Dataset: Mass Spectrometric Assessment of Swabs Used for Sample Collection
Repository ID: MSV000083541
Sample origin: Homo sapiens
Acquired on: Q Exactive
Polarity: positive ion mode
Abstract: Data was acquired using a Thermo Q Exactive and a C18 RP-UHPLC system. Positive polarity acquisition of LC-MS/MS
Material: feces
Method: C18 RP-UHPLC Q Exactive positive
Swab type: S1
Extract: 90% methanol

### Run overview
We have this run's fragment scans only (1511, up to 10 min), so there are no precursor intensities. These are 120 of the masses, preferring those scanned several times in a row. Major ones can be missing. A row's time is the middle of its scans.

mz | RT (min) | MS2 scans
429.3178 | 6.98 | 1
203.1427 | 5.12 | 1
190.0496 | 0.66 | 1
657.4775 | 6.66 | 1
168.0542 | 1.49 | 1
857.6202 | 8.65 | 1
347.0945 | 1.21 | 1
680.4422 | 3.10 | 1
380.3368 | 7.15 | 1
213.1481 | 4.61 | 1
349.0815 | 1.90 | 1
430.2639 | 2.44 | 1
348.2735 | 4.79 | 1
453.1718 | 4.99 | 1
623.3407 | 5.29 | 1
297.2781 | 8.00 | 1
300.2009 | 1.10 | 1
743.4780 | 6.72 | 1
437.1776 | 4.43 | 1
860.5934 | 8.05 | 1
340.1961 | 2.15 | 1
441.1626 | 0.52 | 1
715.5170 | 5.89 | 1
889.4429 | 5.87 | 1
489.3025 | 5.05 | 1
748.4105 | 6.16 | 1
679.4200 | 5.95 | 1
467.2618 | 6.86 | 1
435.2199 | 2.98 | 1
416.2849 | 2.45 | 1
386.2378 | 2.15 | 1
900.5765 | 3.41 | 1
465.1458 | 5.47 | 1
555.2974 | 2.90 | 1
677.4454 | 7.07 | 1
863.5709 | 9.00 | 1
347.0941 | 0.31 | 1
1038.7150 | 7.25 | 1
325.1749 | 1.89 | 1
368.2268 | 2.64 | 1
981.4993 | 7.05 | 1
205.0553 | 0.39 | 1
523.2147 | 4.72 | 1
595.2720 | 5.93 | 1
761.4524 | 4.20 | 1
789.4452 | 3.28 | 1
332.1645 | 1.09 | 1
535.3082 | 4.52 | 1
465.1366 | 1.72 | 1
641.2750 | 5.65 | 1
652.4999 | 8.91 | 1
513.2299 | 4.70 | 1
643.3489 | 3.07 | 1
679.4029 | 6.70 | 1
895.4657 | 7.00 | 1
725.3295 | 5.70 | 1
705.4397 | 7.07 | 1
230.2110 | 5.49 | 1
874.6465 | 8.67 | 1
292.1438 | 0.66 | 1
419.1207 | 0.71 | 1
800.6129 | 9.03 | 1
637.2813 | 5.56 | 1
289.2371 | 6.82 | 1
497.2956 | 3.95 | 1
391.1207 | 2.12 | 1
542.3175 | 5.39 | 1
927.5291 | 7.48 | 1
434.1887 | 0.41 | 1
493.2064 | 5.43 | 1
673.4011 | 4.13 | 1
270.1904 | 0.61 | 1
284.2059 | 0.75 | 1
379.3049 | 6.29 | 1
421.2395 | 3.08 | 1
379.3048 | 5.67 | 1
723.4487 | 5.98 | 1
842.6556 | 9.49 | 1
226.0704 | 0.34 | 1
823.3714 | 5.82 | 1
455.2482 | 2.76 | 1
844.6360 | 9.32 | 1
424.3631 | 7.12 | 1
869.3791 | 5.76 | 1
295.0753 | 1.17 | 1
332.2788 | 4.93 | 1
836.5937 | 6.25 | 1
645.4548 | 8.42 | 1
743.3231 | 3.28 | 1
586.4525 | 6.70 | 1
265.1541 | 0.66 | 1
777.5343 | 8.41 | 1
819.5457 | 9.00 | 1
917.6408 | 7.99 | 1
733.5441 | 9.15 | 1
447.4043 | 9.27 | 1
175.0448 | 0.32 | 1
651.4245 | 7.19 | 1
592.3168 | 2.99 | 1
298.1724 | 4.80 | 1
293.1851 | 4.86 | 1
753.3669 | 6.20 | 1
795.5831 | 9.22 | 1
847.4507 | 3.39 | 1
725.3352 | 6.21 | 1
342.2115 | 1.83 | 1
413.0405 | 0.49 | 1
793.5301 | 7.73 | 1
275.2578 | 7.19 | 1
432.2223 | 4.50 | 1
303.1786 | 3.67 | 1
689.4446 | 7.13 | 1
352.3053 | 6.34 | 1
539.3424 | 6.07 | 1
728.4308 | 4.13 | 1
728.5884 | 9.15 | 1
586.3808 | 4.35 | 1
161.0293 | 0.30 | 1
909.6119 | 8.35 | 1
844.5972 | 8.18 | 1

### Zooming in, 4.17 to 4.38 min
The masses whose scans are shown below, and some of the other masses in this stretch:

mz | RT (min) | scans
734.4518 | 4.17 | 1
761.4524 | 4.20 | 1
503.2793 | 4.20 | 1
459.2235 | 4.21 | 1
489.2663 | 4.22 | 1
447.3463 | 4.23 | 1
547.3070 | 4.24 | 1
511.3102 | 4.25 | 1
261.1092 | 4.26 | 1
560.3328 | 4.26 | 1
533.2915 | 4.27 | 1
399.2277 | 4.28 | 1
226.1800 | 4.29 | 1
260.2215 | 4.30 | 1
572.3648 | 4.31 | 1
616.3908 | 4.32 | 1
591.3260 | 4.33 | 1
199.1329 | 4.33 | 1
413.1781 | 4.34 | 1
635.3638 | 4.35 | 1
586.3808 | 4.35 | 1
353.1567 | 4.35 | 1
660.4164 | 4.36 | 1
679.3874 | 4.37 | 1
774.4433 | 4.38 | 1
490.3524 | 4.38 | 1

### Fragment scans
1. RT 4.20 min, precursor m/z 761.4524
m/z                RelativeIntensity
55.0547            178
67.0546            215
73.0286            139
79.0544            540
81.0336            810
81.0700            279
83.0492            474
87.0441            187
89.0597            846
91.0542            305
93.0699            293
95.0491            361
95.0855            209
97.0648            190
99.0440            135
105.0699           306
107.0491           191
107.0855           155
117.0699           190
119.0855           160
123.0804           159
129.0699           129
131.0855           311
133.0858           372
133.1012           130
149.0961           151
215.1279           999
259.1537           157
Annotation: Ion formula probably C35H69O17+. Another ion of the same compound would help confirm this. Estimated probability 0.69.
Peak formulas, by exact mass:
- 259.1537 = C13H23O5+
- 215.1279 = C11H19O4+
- 149.0961 = C10H13O+
- 129.0699 = C10H9+
- 123.0804 = C8H11O+
- 119.0855 = C9H11+
- 117.0699 = C9H9+
- 107.0855 = C8H11+
- 107.0491 = C7H7O+
- 105.0699 = C8H9+
- 99.0440 = C5H7O2+
- 97.0648 = C6H9O+
- 95.0855 = C7H11+
- 95.0491 = C6H7O+
- 93.0699 = C7H9+
- 91.0542 = C7H7+
- 89.0597 = C4H9O2+
- 87.0441 = C4H7O2+
- 83.0492 = C5H7O+
- 81.0700 = C6H9+
- 81.0336 = C5H5O+
- 79.0544 = C6H7+
- 73.0286 = C3H5O2+
- 67.0546 = C5H7+
- 55.0547 = C4H7+

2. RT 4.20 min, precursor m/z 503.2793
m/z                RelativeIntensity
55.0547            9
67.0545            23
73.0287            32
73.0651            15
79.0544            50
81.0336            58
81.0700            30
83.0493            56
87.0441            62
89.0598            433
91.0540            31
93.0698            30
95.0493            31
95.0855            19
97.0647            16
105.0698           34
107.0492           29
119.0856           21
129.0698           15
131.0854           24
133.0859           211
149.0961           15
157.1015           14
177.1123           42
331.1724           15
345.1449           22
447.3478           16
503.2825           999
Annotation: Fragments with one fitting formula: 107.0492 C7H7O+, 105.0698 C8H9+, 95.0493 C6H7O+, 93.0698 C7H9+, 91.0540 C7H7+, 89.0598 C4H9O2+, 87.0441 C4H7O2+, 83.0493 C5H7O+, 81.0700 C6H9+, 81.0336 C5H5O+, 79.0544 C6H7+, 73.0287 C3H5O2+, 67.0545 C5H7+. Commonly read as 89.0598 (polyethylene glycol unit), though other structures fit.

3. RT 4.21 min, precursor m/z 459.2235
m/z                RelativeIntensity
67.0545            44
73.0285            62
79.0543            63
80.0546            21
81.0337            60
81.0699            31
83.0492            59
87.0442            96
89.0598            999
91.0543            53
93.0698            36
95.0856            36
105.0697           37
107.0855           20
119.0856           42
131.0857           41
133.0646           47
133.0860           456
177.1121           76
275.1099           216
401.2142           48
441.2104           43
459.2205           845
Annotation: Candidate ion formulas, none certain: C22H35O10+, score 0.58. The first would be C22H34O10 as [M+H]+. If C22H35O10+: peaks explained: 441.2104 C22H33O9+, 133.0646 C9H9O+, 119.0856 C9H11+, 91.0543 C7H7+, 89.0598 C4H9O2+, 87.0442 C4H7O2+, 83.0492 C5H7O+, 81.0337 C5H5O+, 79.0543 C6H7+, 73.0285 C3H5O2+, 67.0545 C5H7+.

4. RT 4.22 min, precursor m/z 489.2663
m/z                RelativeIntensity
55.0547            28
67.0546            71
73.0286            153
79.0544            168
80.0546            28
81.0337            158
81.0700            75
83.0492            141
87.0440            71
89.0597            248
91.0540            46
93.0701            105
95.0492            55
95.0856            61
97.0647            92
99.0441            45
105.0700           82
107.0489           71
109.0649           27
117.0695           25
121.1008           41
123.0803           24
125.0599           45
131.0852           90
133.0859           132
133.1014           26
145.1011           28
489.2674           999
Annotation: Ion formula probably C22H42NaO10+. Another ion of the same compound would help confirm this. Estimated probability 0.55.
Peak formulas, by exact mass:
- 489.2674 = C22H42NaO10+ precursor
- 145.1011 = C11H13+
- 125.0599 = C7H9O2+
- 123.0803 = C8H11O+
- 121.1008 = C9H13+
- 117.0695 = C9H9+
- 109.0649 = C7H9O+
- 107.0489 = C7H7O+
- 105.0700 = C8H9+
- 99.0441 = C5H7O2+
- 97.0647 = C6H9O+
- 95.0856 = C7H11+
- 95.0492 = C6H7O+
- 93.0701 = C7H9+
- 91.0540 = C7H7+
- 89.0597 = C4H9O2+
- 87.0440 = C4H7O2+
- 83.0492 = C5H7O+
- 81.0700 = C6H9+
- 81.0337 = C5H5O+
- 79.0544 = C6H7+
- 73.0286 = C3H5O2+
- 67.0546 = C5H7+
- 55.0547 = C4H7+

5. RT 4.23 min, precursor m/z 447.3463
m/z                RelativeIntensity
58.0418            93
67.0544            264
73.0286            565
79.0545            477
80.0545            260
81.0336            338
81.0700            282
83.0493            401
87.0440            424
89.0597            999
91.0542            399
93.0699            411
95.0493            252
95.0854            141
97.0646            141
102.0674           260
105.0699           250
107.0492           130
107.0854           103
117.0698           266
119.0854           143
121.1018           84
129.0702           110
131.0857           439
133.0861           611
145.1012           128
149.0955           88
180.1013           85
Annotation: Fragments with one fitting formula: 145.1012 C11H13+, 129.0702 C10H9+, 121.1018 C9H13+, 119.0854 C9H11+, 117.0698 C9H9+, 107.0854 C8H11+, 107.0492 C7H7O+, 105.0699 C8H9+, 97.0646 C6H9O+, 95.0854 C7H11+, 95.0493 C6H7O+, 93.0699 C7H9+, 91.0542 C7H7+, 89.0597 C4H9O2+, 87.0440 C4H7O2+, 83.0493 C5H7O+, 81.0700 C6H9+, 81.0336 C5H5O+, 79.0545 C6H7+, 73.0286 C3H5O2+, 67.0544 C5H7+. Commonly read as 91.0542 (benzyl or tropylium), 89.0597 (polyethylene glycol unit), though other structures fit.

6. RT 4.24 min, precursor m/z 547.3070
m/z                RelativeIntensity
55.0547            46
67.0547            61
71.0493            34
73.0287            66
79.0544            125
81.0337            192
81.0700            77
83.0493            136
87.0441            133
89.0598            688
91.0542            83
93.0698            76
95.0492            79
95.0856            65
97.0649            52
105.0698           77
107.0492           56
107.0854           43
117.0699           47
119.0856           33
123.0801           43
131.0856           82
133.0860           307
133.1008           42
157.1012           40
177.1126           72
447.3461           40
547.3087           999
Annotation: Ion formula probably C25H48NaO11+. Another ion of the same compound would help confirm this. Estimated probability 0.62.
Peak formulas, by exact mass:
- 547.3087 = C25H48NaO11+ precursor
- 157.1012 = C12H13+
- 123.0801 = C8H11O+
- 119.0856 = C9H11+
- 117.0699 = C9H9+
- 107.0854 = C8H11+
- 107.0492 = C7H7O+
- 105.0698 = C8H9+
- 97.0649 = C6H9O+
- 95.0856 = C7H11+
- 95.0492 = C6H7O+
- 93.0698 = C7H9+
- 91.0542 = C7H7+
- 89.0598 = C4H9O2+
- 87.0441 = C4H7O2+
- 83.0493 = C5H7O+
- 81.0700 = C6H9+
- 81.0337 = C5H5O+
- 79.0544 = C6H7+
- 73.0287 = C3H5O2+
- 71.0493 = C4H7O+
- 67.0547 = C5H7+
- 55.0547 = C4H7+

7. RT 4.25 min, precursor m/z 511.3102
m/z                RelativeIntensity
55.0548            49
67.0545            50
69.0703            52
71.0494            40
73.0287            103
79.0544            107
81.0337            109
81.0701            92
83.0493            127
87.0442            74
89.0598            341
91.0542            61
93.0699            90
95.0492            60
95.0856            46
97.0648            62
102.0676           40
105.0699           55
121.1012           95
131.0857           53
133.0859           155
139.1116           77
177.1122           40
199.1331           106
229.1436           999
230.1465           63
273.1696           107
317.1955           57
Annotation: Ion formula probably C24H47O11+. Estimated probability 0.68.
Peak formulas, by exact mass:
- 317.1955 = C16H29O6+
- 273.1696 = C14H25O5+
- 229.1436 = C12H21O4+
- 199.1331 = C11H19O3+
- 139.1116 = C9H15O+
- 121.1012 = C9H13+
- 105.0699 = C8H9+
- 97.0648 = C6H9O+
- 95.0856 = C7H11+
- 95.0492 = C6H7O+
- 93.0699 = C7H9+
- 91.0542 = C7H7+
- 89.0598 = C4H9O2+
- 87.0442 = C4H7O2+
- 83.0493 = C5H7O+
- 81.0701 = C6H9+
- 81.0337 = C5H5O+
- 79.0544 = C6H7+
- 73.0287 = C3H5O2+
- 71.0494 = C4H7O+
- 69.0703 = C5H9+
- 67.0545 = C5H7+
- 55.0548 = C4H7+

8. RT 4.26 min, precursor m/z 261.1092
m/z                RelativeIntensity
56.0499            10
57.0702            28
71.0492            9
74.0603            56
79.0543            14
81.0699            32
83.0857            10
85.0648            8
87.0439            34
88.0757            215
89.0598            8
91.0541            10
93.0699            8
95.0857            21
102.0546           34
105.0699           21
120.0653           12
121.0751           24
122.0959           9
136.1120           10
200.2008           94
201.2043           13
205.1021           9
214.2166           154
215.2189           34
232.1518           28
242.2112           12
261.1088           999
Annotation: Ion formula probably C13H18NaO4+. Another ion of the same compound would help confirm this.

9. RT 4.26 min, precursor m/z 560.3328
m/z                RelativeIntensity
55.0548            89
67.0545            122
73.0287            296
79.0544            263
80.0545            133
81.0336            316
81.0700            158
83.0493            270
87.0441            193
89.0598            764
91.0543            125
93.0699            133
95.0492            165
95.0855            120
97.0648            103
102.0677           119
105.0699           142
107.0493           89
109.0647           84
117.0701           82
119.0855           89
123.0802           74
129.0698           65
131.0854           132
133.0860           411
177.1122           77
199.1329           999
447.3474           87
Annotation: Fragments with one fitting formula: 129.0698 C10H9+, 123.0802 C8H11O+, 119.0855 C9H11+, 117.0701 C9H9+, 109.0647 C7H9O+, 107.0493 C7H7O+, 105.0699 C8H9+, 97.0648 C6H9O+, 95.0855 C7H11+, 95.0492 C6H7O+, 93.0699 C7H9+, 91.0543 C7H7+, 89.0598 C4H9O2+, 87.0441 C4H7O2+, 83.0493 C5H7O+, 81.0700 C6H9+, 81.0336 C5H5O+, 79.0544 C6H7+, 73.0287 C3H5O2+, 67.0545 C5H7+, 55.0548 C4H7+. Commonly read as 89.0598 (polyethylene glycol unit), though other structures fit. Candidate ion formulas, none certain: C30H46N3O7+, score 0.29; C28H51NO8P+, score 0.23.

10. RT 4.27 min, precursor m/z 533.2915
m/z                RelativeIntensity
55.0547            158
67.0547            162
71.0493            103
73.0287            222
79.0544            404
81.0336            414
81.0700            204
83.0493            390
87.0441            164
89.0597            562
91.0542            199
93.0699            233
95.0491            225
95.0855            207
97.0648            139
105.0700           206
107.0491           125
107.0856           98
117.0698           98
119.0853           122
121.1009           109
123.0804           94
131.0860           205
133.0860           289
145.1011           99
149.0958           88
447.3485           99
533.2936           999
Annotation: Ion formula probably C24H46NaO11+. Another ion of the same compound would help confirm this. Estimated probability 0.72.
Peak formulas, by exact mass:
- 533.2936 = C24H46NaO11+ precursor
- 149.0958 = C10H13O+
- 145.1011 = C11H13+
- 123.0804 = C8H11O+
- 121.1009 = C9H13+
- 119.0853 = C9H11+
- 117.0698 = C9H9+
- 107.0856 = C8H11+
- 107.0491 = C7H7O+
- 105.0700 = C8H9+
- 97.0648 = C6H9O+
- 95.0855 = C7H11+
- 95.0491 = C6H7O+
- 93.0699 = C7H9+
- 91.0542 = C7H7+
- 89.0597 = C4H9O2+
- 87.0441 = C4H7O2+
- 83.0493 = C5H7O+
- 81.0700 = C6H9+
- 81.0336 = C5H5O+
- 79.0544 = C6H7+
- 73.0287 = C3H5O2+
- 71.0493 = C4H7O+
- 67.0547 = C5H7+
- 55.0547 = C4H7+

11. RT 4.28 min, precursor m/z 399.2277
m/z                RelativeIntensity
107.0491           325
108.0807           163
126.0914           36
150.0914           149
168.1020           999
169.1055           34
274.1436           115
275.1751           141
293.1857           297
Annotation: Ion C23H31N2O4+, likely [M+H]+ of C23H30N2O4; structure open. Estimated probability 0.85.
Peak formulas, by exact mass:
- 293.1857 = C16H25N2O3+
- 275.1751 = C16H23N2O2+
- 274.1436 = C16H20NO3+
- 168.1020 = C9H14NO2+
- 150.0914 = C9H12NO+
- 108.0807 = C7H10N+
- 107.0491 = C7H7O+

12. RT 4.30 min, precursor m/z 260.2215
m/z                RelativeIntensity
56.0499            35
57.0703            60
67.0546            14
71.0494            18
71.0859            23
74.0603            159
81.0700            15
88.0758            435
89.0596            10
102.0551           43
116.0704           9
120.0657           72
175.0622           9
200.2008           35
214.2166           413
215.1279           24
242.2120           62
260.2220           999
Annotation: Ion C14H30NO3+, likely [M+H]+ of C14H29NO3; structure open. Estimated probability 0.98.
Peak formulas, by exact mass:
- 260.2220 = C14H30NO3+ precursor
- 242.2120 = C14H28NO2+ (loss of H2O)
- 214.2166 = C13H28NO+ (loss of CH2O2)
- 200.2008 = C12H26NO+ (loss of C2H4O2)
- 120.0657 = C4H10NO3+
- 102.0551 = C4H8NO2+
- 88.0758 = C4H10NO+
- 74.0603 = C3H8NO+
- 71.0859 = C5H11+
- 71.0494 = C4H7O+
- 57.0703 = C4H9+
- 56.0499 = C3H6N+
Ranked candidates for C14H29NO3 [M+H]+:
- CCCCCCCCCCN(CCO)CC(=O)O (in silico): 0.07
- CCCCCCCCCCNC(C(=O)O)C(C)O: 0.04
- not listed: 0.89

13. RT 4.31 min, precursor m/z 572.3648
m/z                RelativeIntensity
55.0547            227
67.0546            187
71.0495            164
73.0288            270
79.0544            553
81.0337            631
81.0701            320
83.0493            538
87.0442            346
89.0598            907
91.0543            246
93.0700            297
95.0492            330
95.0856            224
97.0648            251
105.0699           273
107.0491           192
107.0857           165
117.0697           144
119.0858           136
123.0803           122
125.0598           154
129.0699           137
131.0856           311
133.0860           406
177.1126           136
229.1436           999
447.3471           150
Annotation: Ion C26H54NO12+, likely [M+NH4]+ of C26H50O12; structure open. Estimated probability 0.75.
Peak formulas, by exact mass:
- 229.1436 = C12H21O4+
- 129.0699 = C10H9+
- 125.0598 = C7H9O2+
- 123.0803 = C8H11O+
- 119.0858 = C9H11+
- 117.0697 = C9H9+
- 107.0857 = C8H11+
- 107.0491 = C7H7O+
- 105.0699 = C8H9+
- 97.0648 = C6H9O+
- 95.0856 = C7H11+
- 95.0492 = C6H7O+
- 93.0700 = C7H9+
- 91.0543 = C7H7+
- 89.0598 = C4H9O2+
- 87.0442 = C4H7O2+
- 83.0493 = C5H7O+
- 81.0701 = C6H9+
- 81.0337 = C5H5O+
- 79.0544 = C6H7+
- 73.0288 = C3H5O2+
- 71.0495 = C4H7O+
- 67.0546 = C5H7+
- 55.0547 = C4H7+
Ranked candidates for C26H50O12 [M+NH4]+:
- O=C(CCCCCCCCC(=O)OCCOCCOCCOCCO)OCCOCCOCCOCCO: 0.17
- O=C(O)CCCCCCCCC(=O)OCCOCCOCCOCCOCCOCCOCCOCCO (in silico): 0.05
- not listed: 0.78

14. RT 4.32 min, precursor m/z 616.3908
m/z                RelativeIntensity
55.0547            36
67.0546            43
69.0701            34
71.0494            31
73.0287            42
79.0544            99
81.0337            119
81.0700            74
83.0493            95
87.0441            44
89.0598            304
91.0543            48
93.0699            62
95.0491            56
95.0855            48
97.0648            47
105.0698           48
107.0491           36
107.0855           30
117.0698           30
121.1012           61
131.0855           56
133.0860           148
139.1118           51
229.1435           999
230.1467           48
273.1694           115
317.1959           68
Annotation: Ion C28H58NO13+, likely [M+NH4]+ of C28H54O13; structure open. Estimated probability 0.79.
Peak formulas, by exact mass:
- 317.1959 = C16H29O6+
- 273.1694 = C14H25O5+
- 229.1435 = C12H21O4+
- 139.1118 = C9H15O+
- 121.1012 = C9H13+
- 105.0698 = C8H9+
- 97.0648 = C6H9O+
- 95.0855 = C7H11+
- 95.0491 = C6H7O+
- 93.0699 = C7H9+
- 91.0543 = C7H7+
- 89.0598 = C4H9O2+
- 87.0441 = C4H7O2+
- 83.0493 = C5H7O+
- 81.0700 = C6H9+
- 81.0337 = C5H5O+
- 79.0544 = C6H7+
- 73.0287 = C3H5O2+
- 67.0546 = C5H7+

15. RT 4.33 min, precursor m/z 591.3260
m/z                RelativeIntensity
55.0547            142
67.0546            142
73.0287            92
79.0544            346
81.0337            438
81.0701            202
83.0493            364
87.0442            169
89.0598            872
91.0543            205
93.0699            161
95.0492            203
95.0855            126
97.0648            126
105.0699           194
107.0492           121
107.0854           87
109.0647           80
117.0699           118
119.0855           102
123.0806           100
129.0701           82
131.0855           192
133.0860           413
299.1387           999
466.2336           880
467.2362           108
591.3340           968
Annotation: Fragments with one fitting formula: 129.0701 C10H9+, 123.0806 C8H11O+, 119.0855 C9H11+, 117.0699 C9H9+, 109.0647 C7H9O+, 107.0854 C8H11+, 107.0492 C7H7O+, 105.0699 C8H9+, 97.0648 C6H9O+, 95.0855 C7H11+, 95.0492 C6H7O+, 93.0699 C7H9+, 91.0543 C7H7+, 89.0598 C4H9O2+, 87.0442 C4H7O2+, 83.0493 C5H7O+, 81.0701 C6H9+, 81.0337 C5H5O+, 79.0544 C6H7+, 73.0287 C3H5O2+, 67.0546 C5H7+, 55.0547 C4H7+. Commonly read as 91.0543 (benzyl or tropylium), 89.0598 (polyethylene glycol unit), though other structures fit. Candidate ion formulas, none certain: C31H47N2O9+, score 0.28.

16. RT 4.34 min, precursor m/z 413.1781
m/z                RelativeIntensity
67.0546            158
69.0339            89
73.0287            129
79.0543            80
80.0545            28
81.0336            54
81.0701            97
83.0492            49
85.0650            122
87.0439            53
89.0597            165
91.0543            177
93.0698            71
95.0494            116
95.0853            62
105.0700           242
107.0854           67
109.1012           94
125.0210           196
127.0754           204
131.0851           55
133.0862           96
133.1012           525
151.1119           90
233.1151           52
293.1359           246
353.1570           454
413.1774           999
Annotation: Mass differences fit C2H4O2 to 353.1570. Fragments with one fitting formula: 151.1119 C10H15O+, 127.0754 C7H11O2+, 109.1012 C8H13+, 107.0854 C8H11+, 105.0700 C8H9+, 95.0853 C7H11+, 95.0494 C6H7O+, 93.0698 C7H9+, 91.0543 C7H7+, 89.0597 C4H9O2+, 87.0439 C4H7O2+, 85.0650 C5H9O+, 83.0492 C5H7O+, 81.0701 C6H9+, 81.0336 C5H5O+, 79.0543 C6H7+, 73.0287 C3H5O2+, 69.0339 C4H5O+, 67.0546 C5H7+. Commonly read as 91.0543 (benzyl or tropylium), 89.0597 (polyethylene glycol unit), though other structures fit. Candidate ion formulas, none certain: C18H30NaO9+, score 0.25.

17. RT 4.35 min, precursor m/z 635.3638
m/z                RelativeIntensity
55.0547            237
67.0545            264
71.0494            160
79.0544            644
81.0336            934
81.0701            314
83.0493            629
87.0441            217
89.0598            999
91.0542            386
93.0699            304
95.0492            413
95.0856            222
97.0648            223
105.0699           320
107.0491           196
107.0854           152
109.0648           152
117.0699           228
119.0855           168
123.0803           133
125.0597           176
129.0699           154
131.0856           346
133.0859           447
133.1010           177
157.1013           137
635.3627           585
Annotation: Fragments with one fitting formula: 157.1013 C12H13+, 129.0699 C10H9+, 125.0597 C7H9O2+, 123.0803 C8H11O+, 119.0855 C9H11+, 117.0699 C9H9+, 109.0648 C7H9O+, 107.0854 C8H11+, 107.0491 C7H7O+, 105.0699 C8H9+, 97.0648 C6H9O+, 95.0856 C7H11+, 95.0492 C6H7O+, 93.0699 C7H9+, 91.0542 C7H7+, 89.0598 C4H9O2+, 87.0441 C4H7O2+, 83.0493 C5H7O+, 81.0701 C6H9+, 81.0336 C5H5O+, 79.0544 C6H7+, 71.0494 C4H7O+, 67.0545 C5H7+, 55.0547 C4H7+. Commonly read as 91.0542 (benzyl or tropylium), 89.0598 (polyethylene glycol unit), though other structures fit. Candidate ion formulas, none certain: C31H55O13+, score 0.40.

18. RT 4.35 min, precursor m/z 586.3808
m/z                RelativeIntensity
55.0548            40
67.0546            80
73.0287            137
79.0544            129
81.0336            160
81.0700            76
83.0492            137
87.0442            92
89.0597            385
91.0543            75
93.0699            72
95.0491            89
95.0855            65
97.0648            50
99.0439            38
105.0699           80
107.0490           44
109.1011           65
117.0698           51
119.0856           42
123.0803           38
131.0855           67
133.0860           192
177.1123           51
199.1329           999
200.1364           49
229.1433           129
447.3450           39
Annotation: Ion formula probably C27H56NO12+. A better scan would help confirm this. Estimated probability 0.76.
Peak formulas, by exact mass:
- 229.1433 = C12H21O4+
- 199.1329 = C11H19O3+
- 119.0856 = C9H11+
- 117.0698 = C9H9+
- 109.1011 = C8H13+
- 107.0490 = C7H7O+
- 105.0699 = C8H9+
- 97.0648 = C6H9O+
- 95.0855 = C7H11+
- 95.0491 = C6H7O+
- 93.0699 = C7H9+
- 91.0543 = C7H7+
- 89.0597 = C4H9O2+
- 87.0442 = C4H7O2+
- 83.0492 = C5H7O+
- 81.0700 = C6H9+
- 81.0336 = C5H5O+
- 79.0544 = C6H7+
- 73.0287 = C3H5O2+
- 67.0546 = C5H7+

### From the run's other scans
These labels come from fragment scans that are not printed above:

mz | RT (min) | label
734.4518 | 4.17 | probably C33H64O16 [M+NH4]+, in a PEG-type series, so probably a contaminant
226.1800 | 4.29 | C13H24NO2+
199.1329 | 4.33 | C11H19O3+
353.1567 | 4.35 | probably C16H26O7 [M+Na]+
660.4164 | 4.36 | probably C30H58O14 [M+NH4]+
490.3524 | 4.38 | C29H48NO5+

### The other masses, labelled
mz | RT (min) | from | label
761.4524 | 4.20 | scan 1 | tentatively C35H69O17+
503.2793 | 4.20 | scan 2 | no label
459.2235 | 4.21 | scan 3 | no label
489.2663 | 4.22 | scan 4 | tentatively C22H42NaO10+
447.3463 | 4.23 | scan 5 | no label
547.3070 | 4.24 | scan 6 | tentatively C25H48NaO11+
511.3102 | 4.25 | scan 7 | tentatively C24H47O11+
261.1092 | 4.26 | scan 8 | tentatively C13H18NaO4+
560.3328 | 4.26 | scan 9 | no label
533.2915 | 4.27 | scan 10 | tentatively C24H46NaO11+
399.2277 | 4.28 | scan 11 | probably C23H30N2O4 [M+H]+
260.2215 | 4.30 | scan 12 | probably C14H29NO3 [M+H]+
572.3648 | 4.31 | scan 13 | probably C26H50O12 [M+NH4]+
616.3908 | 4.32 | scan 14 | probably C28H54O13 [M+NH4]+
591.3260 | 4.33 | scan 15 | no label
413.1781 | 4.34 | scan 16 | no label
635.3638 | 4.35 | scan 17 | no label
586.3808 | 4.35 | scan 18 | tentatively C27H56NO12+
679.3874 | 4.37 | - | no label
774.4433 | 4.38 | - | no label